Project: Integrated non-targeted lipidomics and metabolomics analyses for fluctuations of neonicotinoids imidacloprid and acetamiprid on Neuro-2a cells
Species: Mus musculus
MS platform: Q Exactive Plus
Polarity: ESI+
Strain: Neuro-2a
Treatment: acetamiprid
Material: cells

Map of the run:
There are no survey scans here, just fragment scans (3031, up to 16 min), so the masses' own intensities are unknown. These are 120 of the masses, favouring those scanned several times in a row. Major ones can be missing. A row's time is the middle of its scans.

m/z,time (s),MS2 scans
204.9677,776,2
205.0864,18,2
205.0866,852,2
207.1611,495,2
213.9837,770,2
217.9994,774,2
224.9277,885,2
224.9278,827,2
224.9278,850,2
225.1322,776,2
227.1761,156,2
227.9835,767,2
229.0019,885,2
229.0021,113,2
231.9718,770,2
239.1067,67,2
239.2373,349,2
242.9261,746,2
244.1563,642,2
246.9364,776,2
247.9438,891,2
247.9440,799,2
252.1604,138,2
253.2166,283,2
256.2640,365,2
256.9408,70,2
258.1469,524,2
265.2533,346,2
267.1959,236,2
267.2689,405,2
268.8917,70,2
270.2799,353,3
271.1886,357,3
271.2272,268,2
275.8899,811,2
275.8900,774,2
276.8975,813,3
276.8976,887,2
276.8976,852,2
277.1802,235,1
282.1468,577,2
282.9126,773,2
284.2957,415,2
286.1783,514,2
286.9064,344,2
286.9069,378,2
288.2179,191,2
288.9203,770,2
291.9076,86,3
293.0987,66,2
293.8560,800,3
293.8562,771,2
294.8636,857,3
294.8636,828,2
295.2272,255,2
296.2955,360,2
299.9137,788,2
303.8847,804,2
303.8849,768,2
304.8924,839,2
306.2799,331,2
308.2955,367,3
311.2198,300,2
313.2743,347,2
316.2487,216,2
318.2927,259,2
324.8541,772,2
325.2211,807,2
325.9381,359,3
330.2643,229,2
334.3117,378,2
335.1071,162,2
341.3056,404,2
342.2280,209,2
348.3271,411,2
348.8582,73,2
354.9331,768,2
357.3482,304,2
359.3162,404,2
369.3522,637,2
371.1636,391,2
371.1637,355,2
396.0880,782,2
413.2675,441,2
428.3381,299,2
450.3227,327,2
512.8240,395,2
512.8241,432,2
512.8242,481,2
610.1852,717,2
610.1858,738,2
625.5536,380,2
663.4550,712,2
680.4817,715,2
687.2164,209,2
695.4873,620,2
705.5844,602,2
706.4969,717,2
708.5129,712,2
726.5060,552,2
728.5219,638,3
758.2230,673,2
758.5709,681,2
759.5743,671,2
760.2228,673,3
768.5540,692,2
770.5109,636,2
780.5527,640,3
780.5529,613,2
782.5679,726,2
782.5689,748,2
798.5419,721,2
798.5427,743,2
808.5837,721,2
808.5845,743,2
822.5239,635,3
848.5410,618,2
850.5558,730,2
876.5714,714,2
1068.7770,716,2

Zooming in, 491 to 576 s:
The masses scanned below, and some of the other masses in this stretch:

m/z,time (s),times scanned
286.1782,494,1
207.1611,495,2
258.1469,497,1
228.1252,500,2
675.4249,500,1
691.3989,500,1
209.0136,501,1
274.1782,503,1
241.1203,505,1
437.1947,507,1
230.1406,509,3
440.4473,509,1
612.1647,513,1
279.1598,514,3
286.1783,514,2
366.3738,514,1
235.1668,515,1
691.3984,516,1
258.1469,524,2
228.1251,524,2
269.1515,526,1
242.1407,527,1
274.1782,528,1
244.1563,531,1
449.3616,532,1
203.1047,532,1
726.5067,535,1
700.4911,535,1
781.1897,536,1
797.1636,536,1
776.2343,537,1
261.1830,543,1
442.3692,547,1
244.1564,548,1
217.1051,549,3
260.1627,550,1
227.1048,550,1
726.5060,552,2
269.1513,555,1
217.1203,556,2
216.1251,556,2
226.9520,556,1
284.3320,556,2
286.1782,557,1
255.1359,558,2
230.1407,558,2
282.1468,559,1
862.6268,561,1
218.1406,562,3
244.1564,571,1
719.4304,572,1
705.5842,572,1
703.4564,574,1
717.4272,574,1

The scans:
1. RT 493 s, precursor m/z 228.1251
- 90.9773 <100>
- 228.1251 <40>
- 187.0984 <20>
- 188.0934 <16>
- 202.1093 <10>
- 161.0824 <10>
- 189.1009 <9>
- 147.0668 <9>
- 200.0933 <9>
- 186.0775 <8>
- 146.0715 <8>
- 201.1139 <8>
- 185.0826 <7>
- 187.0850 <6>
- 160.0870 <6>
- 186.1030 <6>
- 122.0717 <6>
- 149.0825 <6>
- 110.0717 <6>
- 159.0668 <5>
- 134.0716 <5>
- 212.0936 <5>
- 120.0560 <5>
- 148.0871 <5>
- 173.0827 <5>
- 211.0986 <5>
By mass alone: 146.0715 C8H8N3+, 122.0717 C6H8N3+, 110.0717 C5H8N3+. No formula scored well. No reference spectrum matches.

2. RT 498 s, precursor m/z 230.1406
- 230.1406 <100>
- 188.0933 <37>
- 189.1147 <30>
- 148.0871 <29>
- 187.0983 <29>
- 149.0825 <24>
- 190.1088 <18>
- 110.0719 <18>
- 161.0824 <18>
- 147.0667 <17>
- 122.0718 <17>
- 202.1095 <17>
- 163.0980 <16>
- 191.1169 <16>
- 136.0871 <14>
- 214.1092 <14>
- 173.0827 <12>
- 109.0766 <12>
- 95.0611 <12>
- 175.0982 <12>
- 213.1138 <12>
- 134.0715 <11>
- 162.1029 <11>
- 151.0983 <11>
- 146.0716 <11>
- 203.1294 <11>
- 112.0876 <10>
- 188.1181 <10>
Ion formula probably C12H16N5+. This ion alone may not settle the call.

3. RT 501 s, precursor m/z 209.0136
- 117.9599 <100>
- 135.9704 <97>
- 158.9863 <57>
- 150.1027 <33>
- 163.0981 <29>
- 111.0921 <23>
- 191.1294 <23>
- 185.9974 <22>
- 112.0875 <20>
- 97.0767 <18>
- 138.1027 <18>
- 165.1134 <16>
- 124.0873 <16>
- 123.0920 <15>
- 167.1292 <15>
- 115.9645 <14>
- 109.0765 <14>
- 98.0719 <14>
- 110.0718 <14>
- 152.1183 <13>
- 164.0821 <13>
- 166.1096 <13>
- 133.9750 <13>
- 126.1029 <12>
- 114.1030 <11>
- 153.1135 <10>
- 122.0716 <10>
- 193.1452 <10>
No formula scored well. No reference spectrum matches.

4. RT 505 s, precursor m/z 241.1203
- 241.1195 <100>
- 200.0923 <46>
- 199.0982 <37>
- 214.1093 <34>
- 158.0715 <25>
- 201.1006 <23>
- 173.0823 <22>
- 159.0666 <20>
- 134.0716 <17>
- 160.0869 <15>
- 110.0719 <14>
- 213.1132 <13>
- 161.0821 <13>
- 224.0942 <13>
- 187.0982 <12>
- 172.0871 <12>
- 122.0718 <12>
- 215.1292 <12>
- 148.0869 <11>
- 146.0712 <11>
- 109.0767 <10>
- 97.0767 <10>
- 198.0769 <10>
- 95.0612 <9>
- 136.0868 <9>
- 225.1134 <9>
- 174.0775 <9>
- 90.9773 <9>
Losses from the precursor: NH3 to 224.0942, HCN to 214.1093, C6H10O4 to 95.0612. By mass alone: 172.0871 C10H10N3+, 158.0715 C9H8N3+, 134.0716 C7H8N3+, 122.0718 C6H8N3+, 110.0719 C5H8N3+. No formula scored well. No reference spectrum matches.

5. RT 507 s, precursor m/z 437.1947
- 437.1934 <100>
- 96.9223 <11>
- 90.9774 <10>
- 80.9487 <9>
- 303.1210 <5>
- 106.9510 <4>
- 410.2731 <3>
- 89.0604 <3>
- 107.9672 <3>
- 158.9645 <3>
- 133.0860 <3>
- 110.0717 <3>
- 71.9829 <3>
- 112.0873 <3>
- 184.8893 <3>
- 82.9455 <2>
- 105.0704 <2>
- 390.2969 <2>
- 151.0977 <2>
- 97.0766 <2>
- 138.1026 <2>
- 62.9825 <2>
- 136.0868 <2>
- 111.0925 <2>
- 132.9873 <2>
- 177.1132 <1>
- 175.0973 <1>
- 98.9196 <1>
Ion formula probably C24H30NaO6+. This spectrum alone may not be enough to confirm it.

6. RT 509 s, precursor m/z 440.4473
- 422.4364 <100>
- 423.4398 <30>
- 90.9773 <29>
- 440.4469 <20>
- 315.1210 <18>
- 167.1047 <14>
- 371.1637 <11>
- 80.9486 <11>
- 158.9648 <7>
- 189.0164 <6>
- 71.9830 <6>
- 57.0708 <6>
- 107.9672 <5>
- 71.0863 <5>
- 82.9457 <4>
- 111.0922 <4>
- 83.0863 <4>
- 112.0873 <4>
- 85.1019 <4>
Ranked ion formulas (unconfirmed): C28H58NO2+ 0.92. If right, neutral C28H57NO2, [M+H]+. If C28H58NO2+: assigned product ions: 422.4364 C28H56NO+, 57.0708 C4H9+. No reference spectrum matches.

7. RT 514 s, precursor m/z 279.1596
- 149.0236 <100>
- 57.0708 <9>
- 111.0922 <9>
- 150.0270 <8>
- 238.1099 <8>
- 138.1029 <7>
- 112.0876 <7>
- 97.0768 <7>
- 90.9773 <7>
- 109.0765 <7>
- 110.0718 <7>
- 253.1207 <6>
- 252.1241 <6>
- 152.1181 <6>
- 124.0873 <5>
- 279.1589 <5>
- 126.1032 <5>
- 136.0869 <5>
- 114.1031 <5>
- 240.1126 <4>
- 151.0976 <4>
Peaks explained: 151.0976 C6H15O4+, 149.0236 C8H5O3+, 57.0708 C4H9+. Ion formula C16H23O4+; adduct and structure open. Class: Benzene and substituted derivatives.

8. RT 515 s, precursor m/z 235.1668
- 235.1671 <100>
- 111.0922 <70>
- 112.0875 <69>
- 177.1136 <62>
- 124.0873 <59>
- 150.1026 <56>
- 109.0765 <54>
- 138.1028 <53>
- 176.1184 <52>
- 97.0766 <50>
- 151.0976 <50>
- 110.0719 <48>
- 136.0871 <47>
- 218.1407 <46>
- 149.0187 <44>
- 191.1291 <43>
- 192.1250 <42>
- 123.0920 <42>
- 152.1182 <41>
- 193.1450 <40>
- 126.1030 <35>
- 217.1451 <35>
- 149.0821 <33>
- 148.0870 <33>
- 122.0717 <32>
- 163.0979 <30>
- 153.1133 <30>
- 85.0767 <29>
Losses from the precursor: NH3 to 218.1407. Ion formula probably C11H19N6+. This ion alone may not settle the call.

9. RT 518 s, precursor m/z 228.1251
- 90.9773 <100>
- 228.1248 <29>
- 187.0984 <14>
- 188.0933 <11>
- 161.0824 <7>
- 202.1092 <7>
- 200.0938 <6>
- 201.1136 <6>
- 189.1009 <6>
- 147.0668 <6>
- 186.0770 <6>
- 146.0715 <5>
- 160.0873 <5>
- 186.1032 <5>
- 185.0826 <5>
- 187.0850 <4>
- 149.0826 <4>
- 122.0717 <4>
By mass alone: 160.0873 C9H10N3+, 146.0715 C8H8N3+. No formula scored well. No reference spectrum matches.

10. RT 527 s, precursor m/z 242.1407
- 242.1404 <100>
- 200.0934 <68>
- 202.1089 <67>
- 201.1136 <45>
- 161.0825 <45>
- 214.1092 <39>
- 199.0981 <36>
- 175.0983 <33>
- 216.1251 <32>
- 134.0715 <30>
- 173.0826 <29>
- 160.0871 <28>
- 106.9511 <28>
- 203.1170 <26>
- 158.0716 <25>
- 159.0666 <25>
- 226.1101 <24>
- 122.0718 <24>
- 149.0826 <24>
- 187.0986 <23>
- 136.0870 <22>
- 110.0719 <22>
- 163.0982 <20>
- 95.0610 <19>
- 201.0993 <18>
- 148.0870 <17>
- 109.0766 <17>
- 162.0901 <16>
Losses from the precursor: C2H4 to 214.1092, C3H6 to 200.0934. By mass alone: 160.0871 C9H10N3+, 158.0716 C9H8N3+, 149.0826 C7H9N4+, 134.0715 C7H8N3+, 122.0718 C6H8N3+. No formula scored well. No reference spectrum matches.

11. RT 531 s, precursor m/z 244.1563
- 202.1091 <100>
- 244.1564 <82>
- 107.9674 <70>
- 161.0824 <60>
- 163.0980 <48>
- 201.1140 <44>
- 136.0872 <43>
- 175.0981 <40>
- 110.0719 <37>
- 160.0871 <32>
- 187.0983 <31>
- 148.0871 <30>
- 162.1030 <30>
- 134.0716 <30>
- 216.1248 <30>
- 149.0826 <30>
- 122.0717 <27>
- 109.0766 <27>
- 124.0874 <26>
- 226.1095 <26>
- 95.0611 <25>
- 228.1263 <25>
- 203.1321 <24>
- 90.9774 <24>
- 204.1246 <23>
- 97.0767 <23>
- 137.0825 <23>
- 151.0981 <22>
Losses from the precursor: C2H4 to 216.1248, C3H6 to 202.1091. By mass alone: 162.1030 C9H12N3+, 160.0871 C9H10N3+, 148.0871 C8H10N3+, 136.0872 C7H10N3+, 110.0719 C5H8N3+. No formula scored well. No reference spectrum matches.

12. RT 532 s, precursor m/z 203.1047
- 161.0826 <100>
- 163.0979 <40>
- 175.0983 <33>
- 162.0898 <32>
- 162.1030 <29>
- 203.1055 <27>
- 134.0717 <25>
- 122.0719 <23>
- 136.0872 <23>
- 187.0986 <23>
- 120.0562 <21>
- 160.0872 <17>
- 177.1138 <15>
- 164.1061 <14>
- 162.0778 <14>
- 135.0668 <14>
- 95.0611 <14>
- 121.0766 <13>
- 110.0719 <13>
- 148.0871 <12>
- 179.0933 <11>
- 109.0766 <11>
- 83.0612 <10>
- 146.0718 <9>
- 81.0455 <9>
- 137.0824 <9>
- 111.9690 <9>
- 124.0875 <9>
By mass alone: 162.1030 C9H12N3+, 136.0872 C7H10N3+, 134.0717 C7H8N3+, 122.0719 C6H8N3+, 120.0562 C6H6N3+. No formula scored well. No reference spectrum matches.

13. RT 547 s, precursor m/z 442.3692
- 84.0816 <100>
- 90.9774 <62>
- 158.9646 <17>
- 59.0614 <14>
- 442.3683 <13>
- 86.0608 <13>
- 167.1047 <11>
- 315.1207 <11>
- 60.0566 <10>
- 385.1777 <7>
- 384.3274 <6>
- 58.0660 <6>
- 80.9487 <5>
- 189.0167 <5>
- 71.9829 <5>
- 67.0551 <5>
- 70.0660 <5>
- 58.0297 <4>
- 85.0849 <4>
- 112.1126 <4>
Assigned ions: 384.3274 C26H42NO+, 86.0608 C4H8NO+, 84.0816 C5H10N+, 58.0660 C3H8N+. Ion formula probably C29H48NO2+.
Structure candidates for C29H47NO2 [M+H]+, most likely first: COC1CCC2(C)C(CCC3C4CCC5(CC(C)=C4CC32)OC2CC(C)CNC2C5C)C1: 0.14; CC(CCC(=O)N1CCCCC1)C1CCC2C3CC=C4CC(O)CCC4(C)C3CCC12C: 0.03; none of these: 0.83

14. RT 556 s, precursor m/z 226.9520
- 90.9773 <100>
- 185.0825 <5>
Reads as salt cluster ion.

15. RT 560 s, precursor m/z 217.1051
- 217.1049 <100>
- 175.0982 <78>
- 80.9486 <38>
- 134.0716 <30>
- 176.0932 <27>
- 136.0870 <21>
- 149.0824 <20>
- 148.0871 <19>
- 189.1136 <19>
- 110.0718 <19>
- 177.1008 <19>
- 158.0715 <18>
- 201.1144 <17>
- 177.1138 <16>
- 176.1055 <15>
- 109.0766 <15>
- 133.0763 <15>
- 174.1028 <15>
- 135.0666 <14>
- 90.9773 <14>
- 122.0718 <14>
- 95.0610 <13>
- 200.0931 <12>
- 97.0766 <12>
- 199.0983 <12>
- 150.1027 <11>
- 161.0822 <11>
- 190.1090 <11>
By mass alone: 148.0871 C8H10N3+, 136.0870 C7H10N3+, 134.0716 C7H8N3+, 110.0718 C5H8N3+, 109.0766 C6H9N2+. No formula scored well. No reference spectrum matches.

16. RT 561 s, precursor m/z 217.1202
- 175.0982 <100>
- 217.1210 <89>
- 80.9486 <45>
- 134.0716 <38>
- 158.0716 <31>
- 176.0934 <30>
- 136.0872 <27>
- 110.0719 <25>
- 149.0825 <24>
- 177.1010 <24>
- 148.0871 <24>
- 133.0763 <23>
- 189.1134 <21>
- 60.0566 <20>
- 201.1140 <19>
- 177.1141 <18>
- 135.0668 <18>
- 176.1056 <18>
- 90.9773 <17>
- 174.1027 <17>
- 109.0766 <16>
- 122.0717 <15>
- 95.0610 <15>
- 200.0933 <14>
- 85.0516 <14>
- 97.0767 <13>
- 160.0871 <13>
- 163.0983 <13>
Losses from the precursor: NH3 to 200.0933. Likely formula C10H12N6 ([M+H]+, ion C10H13N6+). This scan alone may not settle the call.

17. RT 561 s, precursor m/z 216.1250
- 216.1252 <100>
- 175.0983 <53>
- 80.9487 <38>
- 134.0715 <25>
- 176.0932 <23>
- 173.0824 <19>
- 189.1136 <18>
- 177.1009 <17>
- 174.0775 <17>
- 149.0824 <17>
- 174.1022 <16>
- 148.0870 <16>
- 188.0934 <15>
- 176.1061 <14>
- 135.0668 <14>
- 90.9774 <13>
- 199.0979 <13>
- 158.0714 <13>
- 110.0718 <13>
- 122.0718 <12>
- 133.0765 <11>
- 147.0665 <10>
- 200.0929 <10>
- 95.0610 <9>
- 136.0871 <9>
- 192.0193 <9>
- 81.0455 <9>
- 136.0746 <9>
Losses from the precursor: NH3 to 199.0979, HCN to 189.1136, C2H4 to 188.0934, C3H6 to 174.0775. Ion formula probably C11H14N5+. This spectrum alone may not be enough to confirm it.

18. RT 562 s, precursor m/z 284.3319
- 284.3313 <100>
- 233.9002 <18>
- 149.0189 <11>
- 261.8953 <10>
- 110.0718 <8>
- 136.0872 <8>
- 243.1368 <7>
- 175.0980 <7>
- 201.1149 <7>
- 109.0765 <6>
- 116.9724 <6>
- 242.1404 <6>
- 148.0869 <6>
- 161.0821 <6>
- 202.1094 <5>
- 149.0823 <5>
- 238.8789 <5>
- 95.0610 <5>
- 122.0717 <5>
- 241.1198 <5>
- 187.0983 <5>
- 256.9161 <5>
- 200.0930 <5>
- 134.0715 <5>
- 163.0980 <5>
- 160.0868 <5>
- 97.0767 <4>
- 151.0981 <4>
Reads as inorganic or metal-containing ion. This scan alone may not settle the call.

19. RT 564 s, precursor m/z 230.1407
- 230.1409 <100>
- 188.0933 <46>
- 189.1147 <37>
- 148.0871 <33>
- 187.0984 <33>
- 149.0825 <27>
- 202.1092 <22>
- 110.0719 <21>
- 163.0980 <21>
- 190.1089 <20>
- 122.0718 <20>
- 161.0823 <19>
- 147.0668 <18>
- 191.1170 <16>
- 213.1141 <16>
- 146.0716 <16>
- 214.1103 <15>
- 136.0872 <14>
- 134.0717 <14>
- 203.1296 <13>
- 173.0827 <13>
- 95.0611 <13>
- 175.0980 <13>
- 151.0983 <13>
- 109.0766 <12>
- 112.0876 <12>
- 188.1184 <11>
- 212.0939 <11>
Losses from the precursor: NH3 to 213.1141, HCN to 203.1296, C2H4 to 202.1092, C3H6 to 188.0933. Ion formula probably C12H16N5+. This scan alone may not settle the call.

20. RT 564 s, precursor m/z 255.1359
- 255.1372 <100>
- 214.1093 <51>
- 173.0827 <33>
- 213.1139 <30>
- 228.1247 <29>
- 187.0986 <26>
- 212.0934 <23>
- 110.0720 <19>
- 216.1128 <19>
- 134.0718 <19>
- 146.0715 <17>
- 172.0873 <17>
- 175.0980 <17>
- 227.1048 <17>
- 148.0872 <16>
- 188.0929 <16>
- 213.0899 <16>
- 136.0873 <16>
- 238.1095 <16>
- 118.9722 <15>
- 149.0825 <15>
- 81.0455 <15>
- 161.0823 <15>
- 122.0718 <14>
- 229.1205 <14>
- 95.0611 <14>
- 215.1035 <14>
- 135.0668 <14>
Losses from the precursor: NH3 to 238.1095, HCN to 228.1247, C2H4 to 227.1048, C3H6 to 213.0899. Ranked ion formulas (unconfirmed): C13H15N6+ 0.74. If right, neutral C13H14N6, [M+H]+. If C13H15N6+: fragment formulas: 214.1093 C11H12N5+, 213.1139 C12H13N4+, 173.0827 C9H9N4+. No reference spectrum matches.

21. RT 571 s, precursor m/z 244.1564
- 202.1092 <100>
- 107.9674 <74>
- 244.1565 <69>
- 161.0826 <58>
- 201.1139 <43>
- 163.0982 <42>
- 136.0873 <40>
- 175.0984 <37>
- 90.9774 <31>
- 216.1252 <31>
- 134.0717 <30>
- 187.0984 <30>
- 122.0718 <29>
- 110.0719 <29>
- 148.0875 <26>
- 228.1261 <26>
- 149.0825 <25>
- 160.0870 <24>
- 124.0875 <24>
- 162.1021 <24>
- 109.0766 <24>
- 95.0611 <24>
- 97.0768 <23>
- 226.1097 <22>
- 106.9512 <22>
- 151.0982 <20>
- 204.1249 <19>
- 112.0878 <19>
Losses from the precursor: C2H4 to 216.1252, C3H6 to 202.1092. By mass alone: 161.0826 C8H9N4+, 136.0873 C7H10N3+, 134.0717 C7H8N3+, 122.0718 C6H8N3+, 110.0719 C5H8N3+. No formula scored well. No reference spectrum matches.

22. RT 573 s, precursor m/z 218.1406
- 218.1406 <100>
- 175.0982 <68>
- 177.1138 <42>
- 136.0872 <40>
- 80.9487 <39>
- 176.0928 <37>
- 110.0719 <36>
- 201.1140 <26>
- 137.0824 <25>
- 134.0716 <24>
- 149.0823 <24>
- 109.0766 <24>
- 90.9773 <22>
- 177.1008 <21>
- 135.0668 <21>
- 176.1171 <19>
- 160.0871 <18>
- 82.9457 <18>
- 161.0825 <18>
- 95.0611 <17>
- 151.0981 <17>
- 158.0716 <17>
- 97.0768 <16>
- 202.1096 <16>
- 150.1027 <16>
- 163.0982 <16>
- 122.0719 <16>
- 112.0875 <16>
Losses from the precursor: NH3 to 201.1140. Peaks explained: 201.1140 C11H13N4+, 175.0982 C9H11N4+, 137.0824 C6H9N4+, 136.0872 C7H10N3+, 134.0716 C7H8N3+, 110.0719 C5H8N3+. Ion formula probably C11H16N5+.

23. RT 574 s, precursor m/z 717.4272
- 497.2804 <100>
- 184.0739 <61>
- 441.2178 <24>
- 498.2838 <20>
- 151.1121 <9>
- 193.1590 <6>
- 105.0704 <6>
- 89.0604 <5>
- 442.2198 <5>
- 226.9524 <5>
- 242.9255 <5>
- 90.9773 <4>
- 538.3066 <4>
By mass alone: 105.0704 C8H9+, 89.0604 C4H9O2+. No formula scored well. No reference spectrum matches.

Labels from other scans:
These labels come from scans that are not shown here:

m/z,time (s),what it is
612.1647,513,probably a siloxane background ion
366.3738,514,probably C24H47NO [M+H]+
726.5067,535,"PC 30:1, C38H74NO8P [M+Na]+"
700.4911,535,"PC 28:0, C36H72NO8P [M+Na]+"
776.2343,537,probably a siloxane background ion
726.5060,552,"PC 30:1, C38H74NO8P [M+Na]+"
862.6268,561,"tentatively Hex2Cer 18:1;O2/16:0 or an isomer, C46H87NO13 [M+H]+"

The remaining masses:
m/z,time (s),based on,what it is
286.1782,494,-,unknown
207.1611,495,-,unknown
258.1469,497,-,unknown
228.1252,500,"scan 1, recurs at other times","unknown (perhaps background, or a peak's tail)"
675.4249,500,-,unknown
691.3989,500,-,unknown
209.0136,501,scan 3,unknown
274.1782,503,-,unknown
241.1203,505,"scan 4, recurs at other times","unknown (perhaps background, or a peak's tail)"
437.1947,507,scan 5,tentatively C24H30NaO6+
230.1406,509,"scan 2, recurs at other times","tentatively C12H16N5+ (perhaps background, or a peak's tail)"
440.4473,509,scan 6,unknown
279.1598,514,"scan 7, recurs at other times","C16H23O4+ (perhaps background, or a peak's tail)"
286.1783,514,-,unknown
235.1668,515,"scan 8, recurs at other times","tentatively C11H19N6+ (perhaps background, or a peak's tail)"
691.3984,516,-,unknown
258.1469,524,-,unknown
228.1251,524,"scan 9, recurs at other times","unknown (perhaps background, or a peak's tail)"
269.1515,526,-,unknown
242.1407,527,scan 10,unknown
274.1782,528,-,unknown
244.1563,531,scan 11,unknown
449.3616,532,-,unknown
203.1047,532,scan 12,unknown
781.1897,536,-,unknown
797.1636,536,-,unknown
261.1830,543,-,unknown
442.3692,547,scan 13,tentatively C29H48NO2+
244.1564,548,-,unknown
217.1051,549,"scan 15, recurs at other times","unknown (perhaps background, or a peak's tail)"
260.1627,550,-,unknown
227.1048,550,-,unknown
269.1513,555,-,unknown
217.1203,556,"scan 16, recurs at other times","probably C10H12N6 [M+H]+ (perhaps background, or a peak's tail)"
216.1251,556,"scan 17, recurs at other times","tentatively C11H14N5+ (perhaps background, or a peak's tail)"
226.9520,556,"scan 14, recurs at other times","probably a salt cluster ion (perhaps background, or a peak's tail)"
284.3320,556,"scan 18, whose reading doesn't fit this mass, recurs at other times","unknown (perhaps background, or a peak's tail)"
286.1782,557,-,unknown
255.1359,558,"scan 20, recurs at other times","unknown (perhaps background, or a peak's tail)"
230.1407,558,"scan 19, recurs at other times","tentatively C12H16N5+ (perhaps background, or a peak's tail)"
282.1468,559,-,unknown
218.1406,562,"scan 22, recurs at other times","tentatively C11H16N5+ (perhaps background, or a peak's tail)"
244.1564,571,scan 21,unknown
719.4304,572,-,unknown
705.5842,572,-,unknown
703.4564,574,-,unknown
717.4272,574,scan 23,unknown